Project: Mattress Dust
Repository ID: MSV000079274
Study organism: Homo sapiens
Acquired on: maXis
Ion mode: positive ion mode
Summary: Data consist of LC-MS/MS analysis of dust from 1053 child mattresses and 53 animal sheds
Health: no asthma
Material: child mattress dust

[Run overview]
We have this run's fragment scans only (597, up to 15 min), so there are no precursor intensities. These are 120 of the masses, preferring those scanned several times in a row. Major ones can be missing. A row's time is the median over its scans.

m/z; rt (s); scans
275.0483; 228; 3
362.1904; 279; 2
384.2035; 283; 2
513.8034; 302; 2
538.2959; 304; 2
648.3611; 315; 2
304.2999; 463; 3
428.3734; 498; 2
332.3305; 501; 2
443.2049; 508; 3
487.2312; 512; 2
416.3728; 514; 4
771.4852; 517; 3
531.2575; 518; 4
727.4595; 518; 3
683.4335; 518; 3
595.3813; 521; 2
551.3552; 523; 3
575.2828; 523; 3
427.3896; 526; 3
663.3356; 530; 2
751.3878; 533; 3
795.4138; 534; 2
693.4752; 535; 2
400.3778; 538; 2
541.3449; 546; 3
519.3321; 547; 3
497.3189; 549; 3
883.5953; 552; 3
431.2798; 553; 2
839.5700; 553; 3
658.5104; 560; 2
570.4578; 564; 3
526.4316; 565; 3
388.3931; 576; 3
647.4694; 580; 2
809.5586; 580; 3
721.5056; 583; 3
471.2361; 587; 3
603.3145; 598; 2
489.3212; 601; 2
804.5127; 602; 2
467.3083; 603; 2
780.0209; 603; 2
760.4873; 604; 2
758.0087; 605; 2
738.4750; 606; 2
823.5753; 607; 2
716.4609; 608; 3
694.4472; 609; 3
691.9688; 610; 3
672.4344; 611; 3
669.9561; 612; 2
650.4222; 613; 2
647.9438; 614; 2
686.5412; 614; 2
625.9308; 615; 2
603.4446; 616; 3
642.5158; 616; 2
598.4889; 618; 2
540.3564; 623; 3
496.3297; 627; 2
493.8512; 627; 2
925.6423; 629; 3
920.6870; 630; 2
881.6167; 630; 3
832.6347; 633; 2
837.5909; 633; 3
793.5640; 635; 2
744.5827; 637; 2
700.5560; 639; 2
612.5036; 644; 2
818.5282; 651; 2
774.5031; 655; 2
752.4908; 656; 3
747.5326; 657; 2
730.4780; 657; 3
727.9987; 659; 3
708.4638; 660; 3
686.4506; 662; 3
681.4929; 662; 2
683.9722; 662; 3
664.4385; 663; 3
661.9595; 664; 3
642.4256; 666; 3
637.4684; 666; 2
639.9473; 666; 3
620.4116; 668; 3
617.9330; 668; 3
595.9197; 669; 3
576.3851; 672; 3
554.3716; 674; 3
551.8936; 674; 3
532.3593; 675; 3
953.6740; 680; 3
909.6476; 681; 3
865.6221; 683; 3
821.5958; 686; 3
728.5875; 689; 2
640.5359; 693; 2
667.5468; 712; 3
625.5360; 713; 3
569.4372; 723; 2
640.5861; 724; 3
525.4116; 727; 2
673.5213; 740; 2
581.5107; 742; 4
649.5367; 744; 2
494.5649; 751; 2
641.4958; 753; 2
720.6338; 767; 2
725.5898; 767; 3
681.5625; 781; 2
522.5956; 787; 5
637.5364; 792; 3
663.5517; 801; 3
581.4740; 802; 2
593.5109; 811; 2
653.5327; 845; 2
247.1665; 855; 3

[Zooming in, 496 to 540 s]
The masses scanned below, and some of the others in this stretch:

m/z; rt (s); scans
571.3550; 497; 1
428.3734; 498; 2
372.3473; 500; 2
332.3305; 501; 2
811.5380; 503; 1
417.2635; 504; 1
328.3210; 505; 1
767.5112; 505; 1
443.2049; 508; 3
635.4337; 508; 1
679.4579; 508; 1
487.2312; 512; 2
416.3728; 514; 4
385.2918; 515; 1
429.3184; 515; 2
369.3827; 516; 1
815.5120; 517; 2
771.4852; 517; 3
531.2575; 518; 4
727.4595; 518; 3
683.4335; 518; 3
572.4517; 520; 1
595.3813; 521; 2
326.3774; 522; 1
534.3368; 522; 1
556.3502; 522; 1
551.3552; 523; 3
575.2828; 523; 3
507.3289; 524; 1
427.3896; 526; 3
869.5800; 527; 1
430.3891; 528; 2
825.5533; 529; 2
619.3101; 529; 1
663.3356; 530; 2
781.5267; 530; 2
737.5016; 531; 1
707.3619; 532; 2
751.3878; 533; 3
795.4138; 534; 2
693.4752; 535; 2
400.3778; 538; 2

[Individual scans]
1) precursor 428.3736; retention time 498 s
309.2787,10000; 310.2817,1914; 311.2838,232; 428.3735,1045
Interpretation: [M]+ of C25H50NO4; a weak lead is CCCCCCCCC=CCCCCCCCC(=O)OCC[N+](C)(CCO)CCO or something close to it.

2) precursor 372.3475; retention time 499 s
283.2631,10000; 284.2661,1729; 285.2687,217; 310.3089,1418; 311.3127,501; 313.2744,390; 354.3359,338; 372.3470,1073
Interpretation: Peaks explained: 310.3089 C20H40NO+, 283.2631 C18H35O2+. C22H46NO3+; most likely C22H45NO3 as [M+H]+. No structure assigned.
Chance of each structure for C22H46NO3 [M]+:
  11% 2-hexadecanoyloxyethyl-(2-hydroxyethyl)-dimethylazanium, CCCCCCCCCCCCCCCC(=O)OCC[N+](C)(C)CCO
  89% other

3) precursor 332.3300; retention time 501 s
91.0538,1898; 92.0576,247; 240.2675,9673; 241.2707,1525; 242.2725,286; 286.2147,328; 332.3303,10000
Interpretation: [M]+ of C23H42N; a weak lead is dodecyl-[(4-ethylphenyl)methyl]-dimethylazanium, CCCCCCCCCCCC[N+](C)(C)Cc1ccc(CC)cc1 or something close to it. This scan alone may not settle the call.

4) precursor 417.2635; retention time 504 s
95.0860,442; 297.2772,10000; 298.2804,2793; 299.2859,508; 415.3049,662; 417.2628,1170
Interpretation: Ion formula C25H37O5+; adduct and structure open. This scan alone may not settle the call.

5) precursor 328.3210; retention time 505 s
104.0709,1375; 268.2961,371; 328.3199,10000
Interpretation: Ion formula C20H42NO2+; adduct and structure open. This scan alone may not settle the call.
Chance of each structure for C20H41NO2 [M+H]+:
  19% 2-aminoicosanoic acid, CCCCCCCCCCCCCCCCCCC(N)C(=O)O
  3% carboxymethyl-hexadecyl-dimethylazanium, CCCCCCCCCCCCCCCC[N+](C)(C)CC(=O)[O-]
  78% other

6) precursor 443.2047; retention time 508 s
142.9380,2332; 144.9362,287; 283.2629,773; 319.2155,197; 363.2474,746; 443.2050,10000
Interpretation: Neutral losses: SO3 to 363.2474. Tentative formulas, best first: C19H40O5PS2+, score 0.44. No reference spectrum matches.

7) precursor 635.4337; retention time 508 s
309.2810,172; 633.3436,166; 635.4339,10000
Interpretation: Tentative composition C33H63O11+. This ion alone may not settle the call.

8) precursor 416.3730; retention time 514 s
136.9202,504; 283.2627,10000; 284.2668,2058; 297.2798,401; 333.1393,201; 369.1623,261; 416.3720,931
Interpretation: Fragment formulas: 297.2798 C19H37O2+, 283.2627 C18H35O2+. Tentative composition C24H50NO4+.

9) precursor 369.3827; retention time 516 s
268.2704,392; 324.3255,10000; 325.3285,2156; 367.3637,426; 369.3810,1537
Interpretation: Neutral losses: C2H7N to 324.3255. C23H49N2O+; most likely C23H48N2O as [M+H]+. No structure assigned.
Chance of each structure for C23H48N2O [M+H]+:
  41% Stearamidopropyl dimethylamine, CCCCCCCCCCCCCCCCCC(=O)NCCCN(C)C
  23% N-[3-(dimethylamino)propyl]-16-methylheptadecanamide, CC(C)CCCCCCCCCCCCCCC(=O)NCCCN(C)C
  4% N-[1-(dimethylamino)propan-2-yl]octadecanamide, CCCCCCCCCCCCCCCCCC(=O)NC(C)CN(C)C
  32% other

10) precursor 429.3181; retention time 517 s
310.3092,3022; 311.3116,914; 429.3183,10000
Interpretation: Ion formula C22H46NaO6+; adduct and structure open. This ion alone may not settle the call.

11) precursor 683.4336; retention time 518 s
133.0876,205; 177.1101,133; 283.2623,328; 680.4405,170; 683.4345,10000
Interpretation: Tentative composition C35H64NaO11+. This ion alone may not settle the call.

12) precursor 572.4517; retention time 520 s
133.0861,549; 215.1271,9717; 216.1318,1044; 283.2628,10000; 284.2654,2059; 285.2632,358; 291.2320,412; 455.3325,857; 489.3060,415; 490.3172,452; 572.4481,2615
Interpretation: Fragment formulas: 455.3325 C26H47O6+, 283.2628 C18H35O2+, 215.1271 C11H19O4+. Tentative composition C32H62NO7+.
Chance of each structure for C32H62NO7 [M]+:
  14% CCCCCCCCCCCCCCCC(=O)OCC[N+](C)(CCO)CCOC(=O)CCCCCCCC(=O)O (in silico)
  86% other

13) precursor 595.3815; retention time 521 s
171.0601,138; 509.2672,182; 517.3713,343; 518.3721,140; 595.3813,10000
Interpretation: Tentative composition C33H55O9+. This scan alone may not settle the call.

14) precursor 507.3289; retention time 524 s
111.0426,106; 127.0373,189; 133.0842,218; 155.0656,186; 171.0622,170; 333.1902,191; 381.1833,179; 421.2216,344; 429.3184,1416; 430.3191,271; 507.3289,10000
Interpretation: Tentative composition C29H47O7+. This scan alone may not settle the call.

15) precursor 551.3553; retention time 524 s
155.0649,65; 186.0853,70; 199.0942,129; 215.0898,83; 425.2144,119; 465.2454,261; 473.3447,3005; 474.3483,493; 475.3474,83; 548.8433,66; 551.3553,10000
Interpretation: Tentative composition C29H52NaO8+.

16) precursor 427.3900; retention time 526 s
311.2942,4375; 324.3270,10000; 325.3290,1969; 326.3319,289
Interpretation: Fragment formulas: 324.3270 C21H42NO+, 311.2942 C20H39O2+. Tentative composition C25H51N2O3+.
Chance of each structure for C25H50N2O3 [M+H]+:
  28% carboxymethyl-dimethyl-[3-(octadecanoylamino)propyl]azanium, CCCCCCCCCCCCCCCCCC(=O)NCCC[N+](C)(C)CC(=O)[O-]
  72% other

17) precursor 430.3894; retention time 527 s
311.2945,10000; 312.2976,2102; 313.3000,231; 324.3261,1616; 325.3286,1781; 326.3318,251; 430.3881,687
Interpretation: Peaks explained: 324.3261 C21H42NO+, 311.2945 C20H39O2+. [M]+ of C25H52NO4; a weak lead is bis(2-hydroxyethyl)-methyl-(2-octadecanoyloxyethyl)azanium, CCCCCCCCCCCCCCCCCC(=O)OCC[N+](C)(CCO)CCO or something close to it.

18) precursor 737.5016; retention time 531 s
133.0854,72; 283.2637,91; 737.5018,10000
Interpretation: [M+Na]+ of C36H74O13; a weak lead is CCCCCCCCCCCCOCCOCCOCCOCCOCCOCCOCCOCCOCCOCCOCCOCCO or something close to it. This ion alone may not settle the call.

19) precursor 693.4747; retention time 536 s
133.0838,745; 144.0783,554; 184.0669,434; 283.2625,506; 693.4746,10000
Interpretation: Tentative composition C34H70NaO12+. This ion alone may not settle the call.

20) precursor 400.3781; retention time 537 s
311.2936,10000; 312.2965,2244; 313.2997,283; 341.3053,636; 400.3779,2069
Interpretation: Assigned ions: 341.3053 C21H41O3+, 311.2936 C20H39O2+. [M]+ of C24H50NO3; a weak lead is 2-hydroxyethyl-dimethyl-(2-octadecanoyloxyethyl)azanium, CCCCCCCCCCCCCCCCCC(=O)OCC[N+](C)(C)CCO or something close to it.

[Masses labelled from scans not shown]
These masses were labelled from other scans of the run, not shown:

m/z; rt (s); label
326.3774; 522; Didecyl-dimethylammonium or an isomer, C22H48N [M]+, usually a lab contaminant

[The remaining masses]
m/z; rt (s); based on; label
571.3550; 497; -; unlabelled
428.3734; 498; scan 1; tentatively CCCCCCCCC=CCCCCCCCC(=O)OCC[N+](C)(CCO)CCO or an isomer, C25H50NO4 [M]+, usually a lab contaminant
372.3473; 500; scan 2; probably C22H45NO3 [M+H]+
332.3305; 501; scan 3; tentatively dodecyl-[(4-ethylphenyl)methyl]-dimethylazanium or an isomer, C23H42N [M]+, usually a lab contaminant
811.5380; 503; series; likely a PEG-type polymer or detergent, in a series 44.026 Da apart in neutral mass
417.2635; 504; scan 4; probably C25H37O5+
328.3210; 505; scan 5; probably C20H42NO2+
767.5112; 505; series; likely a PEG-type polymer or detergent, in a series 44.026 Da apart in neutral mass
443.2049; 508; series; likely a PEG-type polymer or detergent, in a series 44.026 Da apart in neutral mass
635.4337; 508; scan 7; tentatively C33H63O11+, in a PEG-type series, so probably a contaminant
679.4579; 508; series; likely a PEG-type polymer or detergent, in a series 44.026 Da apart in neutral mass
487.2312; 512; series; likely a PEG-type polymer or detergent, in a series 44.026 Da apart in neutral mass
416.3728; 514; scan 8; tentatively C24H50NO4+
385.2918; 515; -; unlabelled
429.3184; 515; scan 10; probably C22H46NaO6+
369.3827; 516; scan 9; probably C23H48N2O [M+H]+
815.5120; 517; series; likely a PEG-type polymer or detergent, in a series 44.026 Da apart in neutral mass
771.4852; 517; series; likely a PEG-type polymer or detergent, in a series 44.026 Da apart in neutral mass
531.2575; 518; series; likely a PEG-type polymer or detergent, in a series 44.026 Da apart in neutral mass
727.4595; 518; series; likely a PEG-type polymer or detergent, in a series 44.026 Da apart in neutral mass
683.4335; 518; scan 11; tentatively C35H64NaO11+, in a PEG-type series, so probably a contaminant
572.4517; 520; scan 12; tentatively C32H62NO7+
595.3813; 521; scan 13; tentatively C33H55O9+, in a PEG-type series, so probably a contaminant
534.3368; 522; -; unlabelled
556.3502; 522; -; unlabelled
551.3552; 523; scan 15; tentatively C29H52NaO8+, in a PEG-type series, so probably a contaminant
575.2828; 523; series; likely a PEG-type polymer or detergent, in a series 44.026 Da apart in neutral mass
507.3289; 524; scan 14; tentatively C29H47O7+, in a PEG-type series, so probably a contaminant
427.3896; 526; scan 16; tentatively C25H51N2O3+
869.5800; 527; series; likely a PEG-type polymer or detergent, in a series 44.026 Da apart in neutral mass
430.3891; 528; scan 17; tentatively bis(2-hydroxyethyl)-methyl-(2-octadecanoyloxyethyl)azanium or an isomer, C25H52NO4 [M]+, usually a lab contaminant
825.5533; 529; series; likely a PEG-type polymer or detergent, in a series 44.026 Da apart in neutral mass
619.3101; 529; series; likely a PEG-type polymer or detergent, in a series 44.026 Da apart in neutral mass
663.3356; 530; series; likely a PEG-type polymer or detergent, in a series 44.026 Da apart in neutral mass
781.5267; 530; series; likely a PEG-type polymer or detergent, in a series 44.026 Da apart in neutral mass
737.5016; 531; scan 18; tentatively CCCCCCCCCCCCOCCOCCOCCOCCOCCOCCOCCOCCOCCOCCOCCOCCO or an isomer, C36H74O13 [M+Na]+, usually a lab contaminant
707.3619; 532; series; likely a PEG-type polymer or detergent, in a series 44.026 Da apart in neutral mass
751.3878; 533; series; likely a PEG-type polymer or detergent, in a series 44.026 Da apart in neutral mass
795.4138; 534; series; likely a PEG-type polymer or detergent, in a series 44.026 Da apart in neutral mass
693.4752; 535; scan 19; tentatively C34H70NaO12+, in a PEG-type series, so probably a contaminant
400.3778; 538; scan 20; tentatively 2-hydroxyethyl-dimethyl-(2-octadecanoyloxyethyl)azanium or an isomer, C24H50NO3 [M]+, usually a lab contaminant